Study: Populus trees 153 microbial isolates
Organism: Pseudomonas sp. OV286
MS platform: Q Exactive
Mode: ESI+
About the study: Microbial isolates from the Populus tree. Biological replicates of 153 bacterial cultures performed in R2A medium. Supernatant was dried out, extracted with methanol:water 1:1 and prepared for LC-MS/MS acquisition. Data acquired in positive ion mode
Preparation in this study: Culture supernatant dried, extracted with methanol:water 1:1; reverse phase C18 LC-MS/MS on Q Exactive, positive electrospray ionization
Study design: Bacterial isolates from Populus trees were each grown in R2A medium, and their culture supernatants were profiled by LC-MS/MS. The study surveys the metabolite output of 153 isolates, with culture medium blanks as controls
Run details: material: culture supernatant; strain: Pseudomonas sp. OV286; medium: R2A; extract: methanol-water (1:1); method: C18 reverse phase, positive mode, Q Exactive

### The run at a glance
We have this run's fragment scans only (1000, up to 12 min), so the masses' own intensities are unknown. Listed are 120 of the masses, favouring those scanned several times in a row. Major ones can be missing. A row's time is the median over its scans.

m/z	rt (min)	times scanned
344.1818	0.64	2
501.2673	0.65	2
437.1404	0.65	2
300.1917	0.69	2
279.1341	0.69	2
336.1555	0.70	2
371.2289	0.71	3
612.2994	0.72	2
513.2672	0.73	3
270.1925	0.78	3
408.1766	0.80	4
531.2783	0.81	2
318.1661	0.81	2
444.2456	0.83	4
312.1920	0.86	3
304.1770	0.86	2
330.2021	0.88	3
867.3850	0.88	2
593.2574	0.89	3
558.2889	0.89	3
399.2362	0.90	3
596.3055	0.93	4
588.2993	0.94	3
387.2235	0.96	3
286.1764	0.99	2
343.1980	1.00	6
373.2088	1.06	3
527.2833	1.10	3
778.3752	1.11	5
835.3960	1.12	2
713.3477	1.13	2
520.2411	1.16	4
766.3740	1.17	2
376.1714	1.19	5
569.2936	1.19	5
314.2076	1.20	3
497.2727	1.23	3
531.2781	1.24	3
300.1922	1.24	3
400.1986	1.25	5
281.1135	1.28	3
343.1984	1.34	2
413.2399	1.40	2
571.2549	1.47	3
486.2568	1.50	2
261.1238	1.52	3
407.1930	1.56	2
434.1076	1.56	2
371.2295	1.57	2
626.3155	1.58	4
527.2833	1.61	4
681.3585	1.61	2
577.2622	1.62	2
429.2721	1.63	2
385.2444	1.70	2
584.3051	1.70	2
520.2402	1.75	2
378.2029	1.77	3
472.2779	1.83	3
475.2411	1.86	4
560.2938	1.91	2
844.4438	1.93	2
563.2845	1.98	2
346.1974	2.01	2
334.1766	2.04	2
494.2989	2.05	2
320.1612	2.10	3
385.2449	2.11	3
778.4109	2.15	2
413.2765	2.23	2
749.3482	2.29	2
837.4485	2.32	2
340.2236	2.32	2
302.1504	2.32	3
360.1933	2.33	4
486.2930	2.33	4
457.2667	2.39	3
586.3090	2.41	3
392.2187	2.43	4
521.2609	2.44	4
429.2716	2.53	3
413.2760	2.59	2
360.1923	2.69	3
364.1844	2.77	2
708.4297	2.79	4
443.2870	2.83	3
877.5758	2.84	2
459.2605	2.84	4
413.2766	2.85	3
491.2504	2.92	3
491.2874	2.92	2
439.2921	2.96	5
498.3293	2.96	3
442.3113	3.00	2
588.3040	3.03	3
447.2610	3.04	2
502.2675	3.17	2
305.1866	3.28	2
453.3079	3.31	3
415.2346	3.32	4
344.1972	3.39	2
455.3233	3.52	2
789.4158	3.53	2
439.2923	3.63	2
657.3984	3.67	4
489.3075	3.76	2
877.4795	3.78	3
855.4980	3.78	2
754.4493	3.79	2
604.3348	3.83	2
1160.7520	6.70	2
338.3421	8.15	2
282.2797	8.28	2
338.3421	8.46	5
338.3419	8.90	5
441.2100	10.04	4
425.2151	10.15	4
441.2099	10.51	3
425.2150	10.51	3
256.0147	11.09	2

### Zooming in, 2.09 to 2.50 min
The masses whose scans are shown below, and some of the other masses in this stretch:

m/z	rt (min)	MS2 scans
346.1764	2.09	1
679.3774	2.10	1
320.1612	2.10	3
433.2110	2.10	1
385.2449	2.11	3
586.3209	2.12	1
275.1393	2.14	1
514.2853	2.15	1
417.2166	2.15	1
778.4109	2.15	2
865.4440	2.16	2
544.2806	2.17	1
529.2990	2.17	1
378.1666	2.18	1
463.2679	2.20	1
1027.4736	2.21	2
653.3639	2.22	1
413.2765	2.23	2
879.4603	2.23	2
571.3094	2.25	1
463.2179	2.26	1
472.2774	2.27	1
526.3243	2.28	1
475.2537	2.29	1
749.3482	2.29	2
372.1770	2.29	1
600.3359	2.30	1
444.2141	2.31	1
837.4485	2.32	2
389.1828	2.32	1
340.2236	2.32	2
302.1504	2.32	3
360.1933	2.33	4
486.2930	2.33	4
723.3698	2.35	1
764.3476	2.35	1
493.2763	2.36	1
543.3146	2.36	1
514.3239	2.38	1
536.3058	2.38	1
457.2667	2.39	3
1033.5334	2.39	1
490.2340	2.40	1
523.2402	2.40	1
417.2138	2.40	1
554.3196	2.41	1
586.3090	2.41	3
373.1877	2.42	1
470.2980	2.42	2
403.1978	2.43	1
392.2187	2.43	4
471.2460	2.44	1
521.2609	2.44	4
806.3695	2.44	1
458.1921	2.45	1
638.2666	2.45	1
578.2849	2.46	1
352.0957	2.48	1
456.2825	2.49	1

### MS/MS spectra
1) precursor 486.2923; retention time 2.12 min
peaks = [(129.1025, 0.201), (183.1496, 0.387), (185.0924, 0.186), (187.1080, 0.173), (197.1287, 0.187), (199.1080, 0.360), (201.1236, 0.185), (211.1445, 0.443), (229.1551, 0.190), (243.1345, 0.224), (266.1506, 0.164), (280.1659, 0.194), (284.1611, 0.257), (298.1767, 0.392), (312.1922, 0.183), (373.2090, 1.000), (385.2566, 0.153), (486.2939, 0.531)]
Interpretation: C22H40N5O7+; most likely C22H39N5O7 as [M+H]+. No structure assigned.
Peak assignments:
  m/z 183.1496 C10H19N2O+
  m/z 185.0924 C8H13N2O3+
  m/z 187.1080 C8H15N2O3+
  m/z 197.1287 C10H17N2O2+
  m/z 199.1080 C9H15N2O3+
  m/z 201.1236 C9H17N2O3+
  m/z 211.1445 C11H19N2O2+
  m/z 229.1551 C11H21N2O3+
  m/z 243.1345 C11H19N2O4+
  m/z 266.1506 C13H20N3O3+
  m/z 280.1659 C14H22N3O3+
  m/z 284.1611 C13H22N3O4+
  m/z 298.1767 C14H24N3O4+
  m/z 312.1922 C15H26N3O4+
  m/z 373.2090 C16H29N4O6+
  m/z 385.2566 C19H35N3O5+•
  m/z 486.2939 precursor

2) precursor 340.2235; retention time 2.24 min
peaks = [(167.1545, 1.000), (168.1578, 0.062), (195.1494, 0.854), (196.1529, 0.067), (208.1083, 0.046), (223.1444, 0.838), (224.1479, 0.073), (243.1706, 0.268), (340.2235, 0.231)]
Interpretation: Ion formula probably C17H30N3O4+.
Peak assignments:
  m/z 167.1545 C10H19N2+
  m/z 195.1494 C11H19N2O+
  m/z 208.1083 C10H14N3O2+
  m/z 223.1444 C12H19N2O2+
  m/z 243.1706 C12H23N2O3+ (C5H7NO lost)
  m/z 340.2235 precursor

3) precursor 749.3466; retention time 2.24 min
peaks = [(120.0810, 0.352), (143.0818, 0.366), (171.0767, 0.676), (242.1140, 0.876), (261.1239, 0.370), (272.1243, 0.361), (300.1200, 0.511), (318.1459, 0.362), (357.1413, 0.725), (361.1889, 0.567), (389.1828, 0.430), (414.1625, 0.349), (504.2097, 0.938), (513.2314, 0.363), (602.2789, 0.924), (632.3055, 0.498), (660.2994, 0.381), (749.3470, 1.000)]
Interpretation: C33H49N8O12+; most likely C33H48N8O12 as [M+H]+. No structure assigned.
Peak assignments:
  m/z 143.0818 C6H11N2O2+
  m/z 171.0767 C7H11N2O3+
  m/z 242.1140 C10H16N3O4+
  m/z 261.1239 C14H17N2O3+
  m/z 272.1243 C11H18N3O5+
  m/z 361.1889 C19H21N8+
  m/z 602.2789 C24H40N7O11+
  m/z 632.3055 C29H42N7O9+
  m/z 660.2994 C30H42N7O10+ (C3H7NO2 lost)
  m/z 749.3470 precursor

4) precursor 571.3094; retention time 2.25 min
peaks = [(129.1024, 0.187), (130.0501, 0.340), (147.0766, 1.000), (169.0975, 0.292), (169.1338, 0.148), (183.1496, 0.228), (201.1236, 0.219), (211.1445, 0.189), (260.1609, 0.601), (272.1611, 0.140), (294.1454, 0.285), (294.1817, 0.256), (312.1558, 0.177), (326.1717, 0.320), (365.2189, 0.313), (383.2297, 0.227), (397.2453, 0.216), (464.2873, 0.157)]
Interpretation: C25H43N6O9+; most likely C25H42N6O9 as [M+H]+. No structure assigned.
Peak assignments:
  m/z 130.0501 C5H8NO3+
  m/z 147.0766 C5H11N2O3+
  m/z 169.0975 C8H13N2O2+
  m/z 169.1338 C9H17N2O+
  m/z 183.1496 C10H19N2O+
  m/z 201.1236 C9H17N2O3+
  m/z 211.1445 C11H19N2O2+
  m/z 260.1609 C11H22N3O4+
  m/z 272.1611 C12H22N3O4+
  m/z 294.1454 C14H20N3O4+
  m/z 294.1817 C15H24N3O3+
  m/z 312.1558 C14H22N3O5+
  m/z 326.1717 C15H24N3O5+
  m/z 365.2189 C18H29N4O4+
  m/z 383.2297 C18H31N4O5+
  m/z 397.2453 C19H33N4O5+

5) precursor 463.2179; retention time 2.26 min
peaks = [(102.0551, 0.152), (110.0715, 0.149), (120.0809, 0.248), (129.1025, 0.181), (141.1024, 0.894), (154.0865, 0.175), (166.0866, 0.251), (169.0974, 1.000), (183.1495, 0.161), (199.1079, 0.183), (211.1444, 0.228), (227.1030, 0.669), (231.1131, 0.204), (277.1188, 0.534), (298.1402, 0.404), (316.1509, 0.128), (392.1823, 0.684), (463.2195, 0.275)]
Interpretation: By mass alone: 169.0974 C8H13N2O2+, 166.0866 C9H12NO2+, 154.0865 C8H12NO2+, 141.1024 C7H13N2O+, 110.0715 C5H8N3+, 102.0551 C4H8NO2+.

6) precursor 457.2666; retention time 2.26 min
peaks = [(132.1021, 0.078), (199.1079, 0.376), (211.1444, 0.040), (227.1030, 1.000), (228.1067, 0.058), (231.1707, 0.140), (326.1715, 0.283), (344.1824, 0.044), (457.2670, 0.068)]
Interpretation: C21H37N4O7+; most likely C21H36N4O7 as [M+H]+. No structure assigned.
Peak assignments:
  m/z 132.1021 C6H14NO2+
  m/z 199.1079 C9H15N2O3+
  m/z 211.1444 C11H19N2O2+
  m/z 227.1030 C10H15N2O4+
  m/z 231.1707 C11H23N2O3+
  m/z 326.1715 C15H24N3O5+
  m/z 344.1824 C15H26N3O6+
  m/z 457.2670 precursor

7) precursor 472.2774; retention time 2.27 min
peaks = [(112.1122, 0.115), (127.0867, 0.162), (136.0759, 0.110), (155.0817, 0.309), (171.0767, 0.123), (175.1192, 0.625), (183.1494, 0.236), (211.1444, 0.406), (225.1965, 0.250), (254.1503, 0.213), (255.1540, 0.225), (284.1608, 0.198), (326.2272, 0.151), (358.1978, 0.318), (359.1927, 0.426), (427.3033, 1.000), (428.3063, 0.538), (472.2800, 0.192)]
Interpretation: By mass alone: 171.0767 C7H11N2O3+, 155.0817 C7H11N2O2+, 136.0759 C8H10NO+, 127.0867 C6H11N2O+, 112.1122 C7H14N+.

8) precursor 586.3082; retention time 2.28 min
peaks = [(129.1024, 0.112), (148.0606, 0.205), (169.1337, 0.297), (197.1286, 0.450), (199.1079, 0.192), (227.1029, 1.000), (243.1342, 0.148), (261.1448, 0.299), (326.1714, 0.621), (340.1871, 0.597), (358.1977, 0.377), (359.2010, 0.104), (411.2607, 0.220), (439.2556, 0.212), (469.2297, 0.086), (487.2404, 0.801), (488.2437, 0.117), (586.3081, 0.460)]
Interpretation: C26H44N5O10+; most likely C26H43N5O10 as [M+H]+. No structure assigned.
Peak assignments:
  m/z 148.0606 C5H10NO4+
  m/z 169.1337 C9H17N2O+
  m/z 197.1286 C10H17N2O2+
  m/z 199.1079 C9H15N2O3+
  m/z 227.1029 C10H15N2O4+
  m/z 243.1342 C11H19N2O4+
  m/z 261.1448 C11H21N2O5+
  m/z 326.1714 C15H24N3O5+
  m/z 340.1871 C16H26N3O5+
  m/z 358.1977 C16H28N3O6+
  m/z 469.2297 C21H33N4O8+
  m/z 487.2404 C21H35N4O9+ (C5H9NO lost)
  m/z 586.3081 precursor

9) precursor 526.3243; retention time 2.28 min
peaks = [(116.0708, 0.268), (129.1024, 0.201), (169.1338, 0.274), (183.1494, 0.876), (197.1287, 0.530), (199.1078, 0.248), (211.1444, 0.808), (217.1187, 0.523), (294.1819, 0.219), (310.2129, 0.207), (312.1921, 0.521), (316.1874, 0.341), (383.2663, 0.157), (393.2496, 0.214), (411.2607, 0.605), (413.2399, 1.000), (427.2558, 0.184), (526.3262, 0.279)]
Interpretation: C25H44N5O7+; most likely C25H43N5O7 as [M+H]+. No structure assigned.
Peak assignments:
  m/z 116.0708 C5H10NO2+
  m/z 169.1338 C9H17N2O+
  m/z 183.1494 C10H19N2O+
  m/z 197.1287 C10H17N2O2+
  m/z 199.1078 C9H15N2O3+
  m/z 211.1444 C11H19N2O2+
  m/z 217.1187 C9H17N2O4+
  m/z 294.1819 C15H24N3O3+
  m/z 310.2129 C16H28N3O3+
  m/z 312.1921 C15H26N3O4+
  m/z 316.1874 C14H26N3O5+
  m/z 383.2663 C19H35N4O4+
  m/z 393.2496 C20H33N4O4+
  m/z 411.2607 C20H35N4O5+
  m/z 413.2399 C19H33N4O6+
  m/z 427.2558 C20H35N4O6+ (C5H9NO lost)
  m/z 526.3262 precursor

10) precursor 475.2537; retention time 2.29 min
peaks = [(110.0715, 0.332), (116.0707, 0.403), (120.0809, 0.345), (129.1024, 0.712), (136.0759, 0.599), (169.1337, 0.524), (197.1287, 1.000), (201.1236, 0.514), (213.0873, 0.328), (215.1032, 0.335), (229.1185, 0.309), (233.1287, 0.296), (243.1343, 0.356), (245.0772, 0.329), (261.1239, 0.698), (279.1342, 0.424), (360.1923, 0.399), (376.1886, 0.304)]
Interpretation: By mass alone: 169.1337 C9H17N2O+, 136.0759 C8H10NO+, 116.0707 C5H10NO2+, 110.0715 C5H8N3+. Commonly read as 136.0759 (tyrosine immonium), 110.0715 (histidine immonium), though other structures fit.

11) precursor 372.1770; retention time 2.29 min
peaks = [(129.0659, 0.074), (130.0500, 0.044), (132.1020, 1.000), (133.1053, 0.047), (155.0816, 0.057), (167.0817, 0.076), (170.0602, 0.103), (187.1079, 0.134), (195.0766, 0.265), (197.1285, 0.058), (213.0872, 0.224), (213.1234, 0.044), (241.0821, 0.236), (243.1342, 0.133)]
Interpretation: C16H26N3O7+; most likely C16H25N3O7 as [M+H]+. No structure assigned.
Peak assignments:
  m/z 129.0659 C5H9N2O2+
  m/z 130.0500 C5H8NO3+
  m/z 132.1020 C6H14NO2+
  m/z 155.0816 C7H11N2O2+
  m/z 167.0817 C8H11N2O2+
  m/z 170.0602 C11H8NO+
  m/z 187.1079 C8H15N2O3+
  m/z 195.0766 C9H11N2O3+
  m/z 197.1285 C10H17N2O2+
  m/z 213.0872 C9H13N2O4+
  m/z 213.1234 C10H17N2O3+
  m/z 241.0821 C10H13N2O5+
  m/z 243.1342 C11H19N2O4+
Structure candidates, most likely first:
  Glu-Glu-Ile, CCC(C)C(NC(=O)C(CCC(=O)O)NC(=O)C(N)CCC(=O)O)C(=O)O as [M+H-H2O]+ (5%)
  Glu-Glu-Leu, CC(C)CC(NC(=O)C(CCC(=O)O)NC(=O)C(N)CCC(=O)O)C(=O)O as [M+H-H2O]+ (4%)
  CCC(C)C(NC(=O)C(CCC(=O)O)NC(=O)C1CCC(=O)N1)C(=O)O as [M+H]+ (in silico) (4%)
  not listed (87%)

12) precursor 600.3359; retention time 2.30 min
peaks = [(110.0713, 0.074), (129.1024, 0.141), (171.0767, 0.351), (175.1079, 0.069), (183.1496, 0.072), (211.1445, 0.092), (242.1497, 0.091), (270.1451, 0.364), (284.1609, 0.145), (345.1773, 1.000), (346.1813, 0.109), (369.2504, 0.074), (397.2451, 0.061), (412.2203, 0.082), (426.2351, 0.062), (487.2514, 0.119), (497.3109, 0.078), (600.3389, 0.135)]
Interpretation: C26H46N7O9+; most likely C26H45N7O9 as [M+H]+. No structure assigned. This scan alone may not settle the call.
Peak assignments:
  m/z 110.0713 C5H8N3+
  m/z 171.0767 C7H11N2O3+
  m/z 175.1079 C7H15N2O3+
  m/z 183.1496 C10H19N2O+
  m/z 211.1445 C11H19N2O2+
  m/z 242.1497 C11H20N3O3+
  m/z 270.1451 C12H20N3O4+
  m/z 284.1609 C13H22N3O4+
  m/z 345.1773 C14H25N4O6+
  m/z 369.2504 C18H33N4O4+
  m/z 412.2203 C18H30N5O6+
  m/z 426.2351 C19H32N5O6+
  m/z 487.2514 C20H35N6O8+
  m/z 600.3389 precursor

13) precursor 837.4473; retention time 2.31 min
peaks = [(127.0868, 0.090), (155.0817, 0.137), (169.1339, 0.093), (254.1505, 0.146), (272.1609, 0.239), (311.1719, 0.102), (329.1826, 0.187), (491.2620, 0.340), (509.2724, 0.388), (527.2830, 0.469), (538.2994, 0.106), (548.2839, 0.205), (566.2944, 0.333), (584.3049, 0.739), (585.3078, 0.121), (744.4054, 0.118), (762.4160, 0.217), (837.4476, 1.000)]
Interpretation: Mass differences fit C2H5NO2 to 762.4160. By mass alone: 169.1339 C9H17N2O+, 155.0817 C7H11N2O2+, 127.0868 C6H11N2O+.

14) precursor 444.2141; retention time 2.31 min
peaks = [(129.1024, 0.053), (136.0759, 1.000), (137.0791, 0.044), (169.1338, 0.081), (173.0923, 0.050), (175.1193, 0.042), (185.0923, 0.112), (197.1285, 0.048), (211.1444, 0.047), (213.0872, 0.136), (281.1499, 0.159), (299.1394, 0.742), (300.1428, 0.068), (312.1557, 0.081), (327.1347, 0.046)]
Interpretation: Tentatively Tyr-Tyr-Val, CC(C)C(NC(=O)C(Cc1ccc(O)cc1)NC(=O)C(N)Cc1ccc(O)cc1)C(=O)O or a related isomer (C23H29N3O6, [M+H]+).
Peak assignments:
  m/z 136.0759 C8H10NO+
  m/z 169.1338 C9H17N2O+
  m/z 173.0923 C7H13N2O3+
  m/z 185.0923 C8H13N2O3+
  m/z 197.1285 C10H17N2O2+
  m/z 211.1444 C11H19N2O2+
  m/z 213.0872 C9H13N2O4+
  m/z 281.1499 C14H21N2O4+
  m/z 299.1394 C17H19N2O3+
  m/z 312.1557 C14H22N3O5+
  m/z 327.1347 C18H19N2O4+

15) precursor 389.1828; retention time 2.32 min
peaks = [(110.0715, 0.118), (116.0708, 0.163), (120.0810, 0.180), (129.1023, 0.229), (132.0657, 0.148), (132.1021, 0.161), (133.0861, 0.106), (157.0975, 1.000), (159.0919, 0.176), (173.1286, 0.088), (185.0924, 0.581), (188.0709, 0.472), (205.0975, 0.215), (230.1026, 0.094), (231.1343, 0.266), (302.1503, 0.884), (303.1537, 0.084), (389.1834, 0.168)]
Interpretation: Tentatively NC(CO)C(=O)N1CCCC1C(=O)NC(Cc1c[nH]c2ccccc12)C(=O)O or a related isomer (C19H24N4O5, [M+H]+). Class: Carboxylic acids and derivatives.
Peak assignments:
  m/z 110.0715 C5H8N3+
  m/z 116.0708 C5H10NO2+
  m/z 132.0657 C5H10NO3+
  m/z 132.1021 C6H14NO2+
  m/z 157.0975 C7H13N2O2+
  m/z 159.0919 C10H11N2+
  m/z 173.1286 C8H17N2O2+
  m/z 185.0924 C8H13N2O3+
  m/z 188.0709 C11H10NO2+
  m/z 205.0975 C11H13N2O2+
  m/z 230.1026 C10H16NO5+
  m/z 231.1343 C10H19N2O4+
  m/z 302.1503 C16H20N3O3+ (C3H5NO2 lost)
  m/z 389.1834 precursor
Structure candidates for C19H24N4O5 [M+H]+, most likely first:
  NC(CO)C(=O)N1CCCC1C(=O)NC(Cc1c[nH]c2ccccc12)C(=O)O (29%)
  not listed (71%)

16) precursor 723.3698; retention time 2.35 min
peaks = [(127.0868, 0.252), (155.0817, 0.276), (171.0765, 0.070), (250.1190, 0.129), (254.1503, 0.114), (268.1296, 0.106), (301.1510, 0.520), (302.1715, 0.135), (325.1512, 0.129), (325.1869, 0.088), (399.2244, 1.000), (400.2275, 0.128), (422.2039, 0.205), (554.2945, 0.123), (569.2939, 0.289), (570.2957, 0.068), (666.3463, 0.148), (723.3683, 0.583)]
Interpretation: By mass alone: 171.0765 C7H11N2O3+, 155.0817 C7H11N2O2+, 127.0868 C6H11N2O+.

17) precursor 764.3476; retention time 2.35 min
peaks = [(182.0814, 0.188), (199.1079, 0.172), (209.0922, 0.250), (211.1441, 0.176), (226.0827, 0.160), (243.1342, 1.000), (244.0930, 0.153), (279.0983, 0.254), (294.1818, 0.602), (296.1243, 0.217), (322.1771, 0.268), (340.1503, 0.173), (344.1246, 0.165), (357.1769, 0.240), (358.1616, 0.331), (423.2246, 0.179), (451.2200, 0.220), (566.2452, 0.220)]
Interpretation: Unassigned.

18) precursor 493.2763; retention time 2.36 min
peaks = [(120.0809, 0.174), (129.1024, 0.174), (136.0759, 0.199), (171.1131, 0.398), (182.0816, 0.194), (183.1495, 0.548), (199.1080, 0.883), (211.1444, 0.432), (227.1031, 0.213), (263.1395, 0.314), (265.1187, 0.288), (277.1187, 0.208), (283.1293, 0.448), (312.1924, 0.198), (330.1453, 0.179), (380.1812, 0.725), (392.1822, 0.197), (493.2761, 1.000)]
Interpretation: C23H37N6O6+; most likely C23H36N6O6 as [M+H]+. No structure assigned. This scan alone may not settle the call.
Peak assignments:
  m/z 136.0759 C8H10NO+
  m/z 171.1131 C8H15N2O2+
  m/z 182.0816 C9H12NO3+
  m/z 183.1495 C10H19N2O+
  m/z 199.1080 C9H15N2O3+
  m/z 211.1444 C11H19N2O2+
  m/z 227.1031 C10H15N2O4+
  m/z 263.1395 C14H19N2O3+
  m/z 265.1187 C13H17N2O4+
  m/z 277.1187 C14H17N2O4+
  m/z 283.1293 C13H19N2O5+
  m/z 312.1924 C15H26N3O4+
  m/z 330.1453 C17H20N3O4+
  m/z 380.1812 C18H26N3O6+
  m/z 392.1822 C19H26N3O6+
  m/z 493.2761 precursor

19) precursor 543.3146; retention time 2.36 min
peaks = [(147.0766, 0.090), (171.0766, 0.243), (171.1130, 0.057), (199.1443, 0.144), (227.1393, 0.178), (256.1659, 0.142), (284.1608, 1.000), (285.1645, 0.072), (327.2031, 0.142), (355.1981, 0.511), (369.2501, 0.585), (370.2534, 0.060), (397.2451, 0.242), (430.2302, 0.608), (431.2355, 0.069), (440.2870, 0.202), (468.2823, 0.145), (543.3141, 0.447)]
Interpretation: C24H43N6O8+; most likely C24H42N6O8 as [M+H]+. No structure assigned.
Peak assignments:
  m/z 147.0766 C5H11N2O3+
  m/z 171.0766 C7H11N2O3+
  m/z 171.1130 C8H15N2O2+
  m/z 199.1443 C10H19N2O2+
  m/z 227.1393 C11H19N2O3+
  m/z 256.1659 C12H22N3O3+
  m/z 284.1608 C13H22N3O4+
  m/z 327.2031 C15H27N4O4+
  m/z 355.1981 C16H27N4O5+
  m/z 397.2451 C19H33N4O5+
  m/z 430.2302 C18H32N5O7+
  m/z 440.2870 C21H38N5O5+
  m/z 468.2823 C22H38N5O6+ (C2H5NO2 lost)
  m/z 543.3141 precursor

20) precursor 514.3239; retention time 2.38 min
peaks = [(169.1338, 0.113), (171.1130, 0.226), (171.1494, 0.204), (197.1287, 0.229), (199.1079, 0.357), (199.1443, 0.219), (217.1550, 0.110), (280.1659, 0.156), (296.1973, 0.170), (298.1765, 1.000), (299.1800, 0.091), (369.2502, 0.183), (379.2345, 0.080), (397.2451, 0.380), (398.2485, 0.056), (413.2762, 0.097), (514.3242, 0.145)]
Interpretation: C24H44N5O7+; most likely C24H43N5O7 as [M+H]+. No structure assigned.
Peak assignments:
  m/z 169.1338 C9H17N2O+
  m/z 171.1130 C8H15N2O2+
  m/z 171.1494 C9H19N2O+
  m/z 197.1287 C10H17N2O2+
  m/z 199.1079 C9H15N2O3+
  m/z 199.1443 C10H19N2O2+
  m/z 217.1550 C10H21N2O3+
  m/z 280.1659 C14H22N3O3+
  m/z 296.1973 C15H26N3O3+
  m/z 298.1765 C14H24N3O4+
  m/z 369.2502 C18H33N4O4+
  m/z 379.2345 C19H31N4O4+
  m/z 397.2451 C19H33N4O5+
  m/z 413.2762 C20H37N4O5+
  m/z 514.3242 precursor
Structure candidates for C24H43N5O7 [M+H]+, most likely first:
  CC(C)C(NC(=O)C(NC(=O)C(NC(=O)C1CCCN1C(=O)C(N)C(C)O)C(C)C)C(C)C)C(=O)O (in silico) (11%)
  not listed (89%)

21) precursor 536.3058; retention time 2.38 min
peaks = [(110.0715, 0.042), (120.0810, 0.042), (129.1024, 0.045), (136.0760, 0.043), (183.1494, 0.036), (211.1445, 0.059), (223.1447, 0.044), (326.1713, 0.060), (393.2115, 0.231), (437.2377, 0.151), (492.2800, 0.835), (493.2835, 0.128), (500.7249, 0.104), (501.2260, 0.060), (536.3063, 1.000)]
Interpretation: Comes out with scan 20, and the two masses fit one molecule, C24H43N5O7, as [M+H]+ there and [M+Na]+ here. That would make the ion C24H43N5NaO7+.
Peak assignments:
  m/z 110.0715 C5H8N3+
  m/z 136.0760 C8H10NO+
  m/z 183.1494 C10H19N2O+
  m/z 211.1445 C11H19N2O2+
  m/z 223.1447 C12H19N2O2+
  m/z 326.1713 C15H24N3O5+
  m/z 393.2115 C17H30N4NaO5+
  m/z 437.2377 C19H34N4NaO6+ (C5H9NO lost)
  m/z 492.2800 C22H39N5NaO6+ (C2H4O lost)
  m/z 536.3063 precursor

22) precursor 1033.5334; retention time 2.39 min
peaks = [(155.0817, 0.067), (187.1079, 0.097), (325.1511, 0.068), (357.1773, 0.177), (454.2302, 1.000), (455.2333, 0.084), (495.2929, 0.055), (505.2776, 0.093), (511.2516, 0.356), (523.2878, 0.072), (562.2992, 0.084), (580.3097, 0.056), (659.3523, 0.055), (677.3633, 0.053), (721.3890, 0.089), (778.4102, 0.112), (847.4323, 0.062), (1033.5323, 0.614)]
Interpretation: By mass alone: 155.0817 C7H11N2O2+.

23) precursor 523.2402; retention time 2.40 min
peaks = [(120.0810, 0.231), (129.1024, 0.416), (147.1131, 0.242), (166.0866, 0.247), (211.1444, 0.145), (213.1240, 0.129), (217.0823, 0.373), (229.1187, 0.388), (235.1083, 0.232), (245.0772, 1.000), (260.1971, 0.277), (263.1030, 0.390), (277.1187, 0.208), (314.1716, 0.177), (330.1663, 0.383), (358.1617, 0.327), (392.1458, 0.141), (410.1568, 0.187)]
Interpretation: C24H35N4O9+; most likely C24H34N4O9 as [M+H]+. No structure assigned.
Peak assignments:
  m/z 147.1131 C6H15N2O2+
  m/z 166.0866 C9H12NO2+
  m/z 211.1444 C11H19N2O2+
  m/z 213.1240 C10H17N2O3+
  m/z 217.0823 C8H13N2O5+
  m/z 229.1187 C10H17N2O4+
  m/z 235.1083 C12H15N2O3+
  m/z 245.0772 C9H13N2O6+
  m/z 260.1971 C12H26N3O3+
  m/z 263.1030 C13H15N2O4+
  m/z 277.1187 C14H17N2O4+
  m/z 314.1716 C14H24N3O5+
  m/z 330.1663 C14H24N3O6+
  m/z 358.1617 C15H24N3O7+
  m/z 392.1458 C18H22N3O7+
  m/z 410.1568 C18H24N3O8+

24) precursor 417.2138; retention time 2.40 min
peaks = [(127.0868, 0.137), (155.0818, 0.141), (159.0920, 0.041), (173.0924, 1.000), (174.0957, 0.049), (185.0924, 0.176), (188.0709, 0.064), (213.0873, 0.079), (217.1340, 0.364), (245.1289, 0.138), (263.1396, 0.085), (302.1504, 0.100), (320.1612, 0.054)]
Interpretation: Tentatively O=C(O)CNC(=O)C1CCCN1C(=O)C(Cc1ccccc1)NC(=O)C1CCCN1 or a related isomer (C21H28N4O5, [M+H]+).
Peak assignments:
  m/z 127.0868 C6H11N2O+
  m/z 155.0818 C7H11N2O2+
  m/z 159.0920 C10H11N2+
  m/z 173.0924 C7H13N2O3+
  m/z 185.0924 C8H13N2O3+
  m/z 188.0709 C11H10NO2+
  m/z 213.0873 C9H13N2O4+
  m/z 217.1340 C13H17N2O+
  m/z 245.1289 C14H17N2O2+
  m/z 263.1396 C14H19N2O3+
  m/z 302.1504 C16H20N3O3+
  m/z 320.1612 C16H22N3O4+ (C5H7NO lost)

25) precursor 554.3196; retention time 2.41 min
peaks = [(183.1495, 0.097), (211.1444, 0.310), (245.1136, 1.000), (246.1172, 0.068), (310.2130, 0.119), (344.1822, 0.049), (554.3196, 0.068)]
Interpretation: C26H44N5O8+; most likely C26H43N5O8 as [M+H]+. No structure assigned.
Peak assignments:
  m/z 183.1495 C10H19N2O+
  m/z 211.1444 C11H19N2O2+
  m/z 245.1136 C10H17N2O5+
  m/z 310.2130 C16H28N3O3+
  m/z 344.1822 C15H26N3O6+
  m/z 554.3196 precursor
Structure candidates for C26H43N5O8 [M+H]+, most likely first:
  CC(C)CC(N)C(=O)N1CCCC1C(=O)NC(C(=O)N1CCCC1C(=O)NC(CCC(=O)O)C(=O)O)C(C)C (in silico) (9%)
  CCC(C)C(N)C(=O)N1CCCC1C(=O)NC(C(=O)N1CCCC1C(=O)NC(CCC(=O)O)C(=O)O)C(C)C (in silico) (3%)
  not listed (88%)

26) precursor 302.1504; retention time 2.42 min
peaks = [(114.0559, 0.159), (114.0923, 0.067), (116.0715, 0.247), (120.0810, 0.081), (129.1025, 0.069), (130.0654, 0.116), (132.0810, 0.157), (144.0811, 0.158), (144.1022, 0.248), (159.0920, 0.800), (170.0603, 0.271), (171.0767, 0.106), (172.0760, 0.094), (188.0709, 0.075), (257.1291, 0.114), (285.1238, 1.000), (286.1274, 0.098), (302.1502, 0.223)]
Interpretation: Level 3: C16H19N3O3 | [M+H]+ | trp-pro or isomer | NC(Cc1c[nH]c2ccccc12)C(=O)N1CCCC1C(=O)O.
Peak assignments:
  m/z 132.0810 C9H10N+
  m/z 144.0811 C10H10N+
  m/z 159.0920 C10H11N2+
  m/z 170.0603 C11H8NO+
  m/z 257.1291 C15H17N2O2+ (CH3NO lost)
  m/z 285.1238 C16H17N2O3+ (NH3 lost)
  m/z 302.1502 precursor

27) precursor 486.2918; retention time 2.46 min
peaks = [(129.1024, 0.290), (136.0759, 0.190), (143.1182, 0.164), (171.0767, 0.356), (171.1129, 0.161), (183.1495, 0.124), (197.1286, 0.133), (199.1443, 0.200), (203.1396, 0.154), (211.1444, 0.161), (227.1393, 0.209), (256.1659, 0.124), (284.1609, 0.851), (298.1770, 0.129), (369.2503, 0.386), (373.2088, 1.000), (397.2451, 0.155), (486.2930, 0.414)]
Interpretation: C22H40N5O7+; most likely C22H39N5O7 as [M+H]+. No structure assigned.
Peak assignments:
  m/z 136.0759 C8H10NO+
  m/z 143.1182 C7H15N2O+
  m/z 171.0767 C7H11N2O3+
  m/z 171.1129 C8H15N2O2+
  m/z 183.1495 C10H19N2O+
  m/z 197.1286 C10H17N2O2+
  m/z 199.1443 C10H19N2O2+
  m/z 203.1396 C9H19N2O3+
  m/z 211.1444 C11H19N2O2+
  m/z 227.1393 C11H19N2O3+
  m/z 256.1659 C12H22N3O3+
  m/z 284.1609 C13H22N3O4+
  m/z 298.1770 C14H24N3O4+
  m/z 369.2503 C18H33N4O4+
  m/z 373.2088 C16H29N4O6+
  m/z 397.2451 C19H33N4O5+ (C3H7NO2 lost)
  m/z 486.2930 precursor

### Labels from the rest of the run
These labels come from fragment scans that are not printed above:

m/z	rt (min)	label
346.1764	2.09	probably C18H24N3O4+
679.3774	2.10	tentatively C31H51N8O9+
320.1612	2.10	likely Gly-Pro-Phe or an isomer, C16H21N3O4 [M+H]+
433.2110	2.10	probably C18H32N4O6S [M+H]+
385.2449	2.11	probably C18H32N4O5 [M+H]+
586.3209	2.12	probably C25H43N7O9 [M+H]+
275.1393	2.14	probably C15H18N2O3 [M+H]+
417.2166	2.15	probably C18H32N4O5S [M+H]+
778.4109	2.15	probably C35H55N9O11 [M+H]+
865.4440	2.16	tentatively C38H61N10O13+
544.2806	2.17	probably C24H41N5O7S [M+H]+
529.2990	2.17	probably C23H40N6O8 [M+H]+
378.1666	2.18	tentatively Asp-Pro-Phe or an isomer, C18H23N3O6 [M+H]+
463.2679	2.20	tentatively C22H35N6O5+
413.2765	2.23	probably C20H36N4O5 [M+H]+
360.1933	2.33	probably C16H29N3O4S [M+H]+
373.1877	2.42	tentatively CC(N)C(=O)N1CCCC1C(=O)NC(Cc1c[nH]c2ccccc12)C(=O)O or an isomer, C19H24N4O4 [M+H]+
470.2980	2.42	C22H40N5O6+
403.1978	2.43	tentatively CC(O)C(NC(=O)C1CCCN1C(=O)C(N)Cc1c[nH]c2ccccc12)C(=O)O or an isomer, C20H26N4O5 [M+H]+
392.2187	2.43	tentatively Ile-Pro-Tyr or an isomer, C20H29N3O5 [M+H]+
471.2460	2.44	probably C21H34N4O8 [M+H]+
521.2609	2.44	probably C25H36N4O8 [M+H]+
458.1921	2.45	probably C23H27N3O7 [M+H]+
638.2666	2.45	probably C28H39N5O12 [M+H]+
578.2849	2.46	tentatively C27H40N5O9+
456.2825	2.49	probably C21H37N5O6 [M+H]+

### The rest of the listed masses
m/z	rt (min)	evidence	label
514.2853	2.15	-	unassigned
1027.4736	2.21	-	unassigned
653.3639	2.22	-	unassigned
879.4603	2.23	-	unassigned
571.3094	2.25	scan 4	probably C25H42N6O9 [M+H]+
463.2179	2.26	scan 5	unassigned
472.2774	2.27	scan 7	unassigned
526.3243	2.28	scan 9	probably C25H43N5O7 [M+H]+
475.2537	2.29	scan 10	unassigned
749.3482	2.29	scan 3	probably C33H48N8O12 [M+H]+
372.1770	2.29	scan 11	probably C16H25N3O7 [M+H]+
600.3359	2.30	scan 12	probably C26H45N7O9 [M+H]+
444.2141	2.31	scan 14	tentatively Tyr-Tyr-Val or an isomer, C23H29N3O6 [M+H]+
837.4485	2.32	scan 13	unassigned
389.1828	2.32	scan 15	tentatively NC(CO)C(=O)N1CCCC1C(=O)NC(Cc1c[nH]c2ccccc12)C(=O)O or an isomer, C19H24N4O5 [M+H]+
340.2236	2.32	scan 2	tentatively C17H30N3O4+
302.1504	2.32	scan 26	tentatively trp-pro or an isomer, C16H19N3O3 [M+H]+
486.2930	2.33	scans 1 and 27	probably C22H39N5O7 [M+H]+
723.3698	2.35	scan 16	unassigned
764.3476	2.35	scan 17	unassigned
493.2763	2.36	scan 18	probably C23H36N6O6 [M+H]+
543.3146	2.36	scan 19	probably C24H42N6O8 [M+H]+
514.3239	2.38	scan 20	probably C24H43N5O7 [M+H]+
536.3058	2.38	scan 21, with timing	probably [M+Na]+ of the molecule that gives 514.3239 (C24H43N5O7)
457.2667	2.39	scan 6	probably C21H36N4O7 [M+H]+
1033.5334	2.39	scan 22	unassigned
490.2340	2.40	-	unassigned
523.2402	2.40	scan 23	probably C24H34N4O9 [M+H]+
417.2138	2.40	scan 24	tentatively O=C(O)CNC(=O)C1CCCN1C(=O)C(Cc1ccccc1)NC(=O)C1CCCN1 or an isomer, C21H28N4O5 [M+H]+
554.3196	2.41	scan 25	probably C26H43N5O8 [M+H]+
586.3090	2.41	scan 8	probably C26H43N5O10 [M+H]+
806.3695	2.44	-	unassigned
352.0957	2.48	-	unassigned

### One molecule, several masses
- At 2.38 min, 2 masses probably come from one molecule, C24H43N5O7: 514.3239 [M+H]+ and 536.3058 [M+Na]+.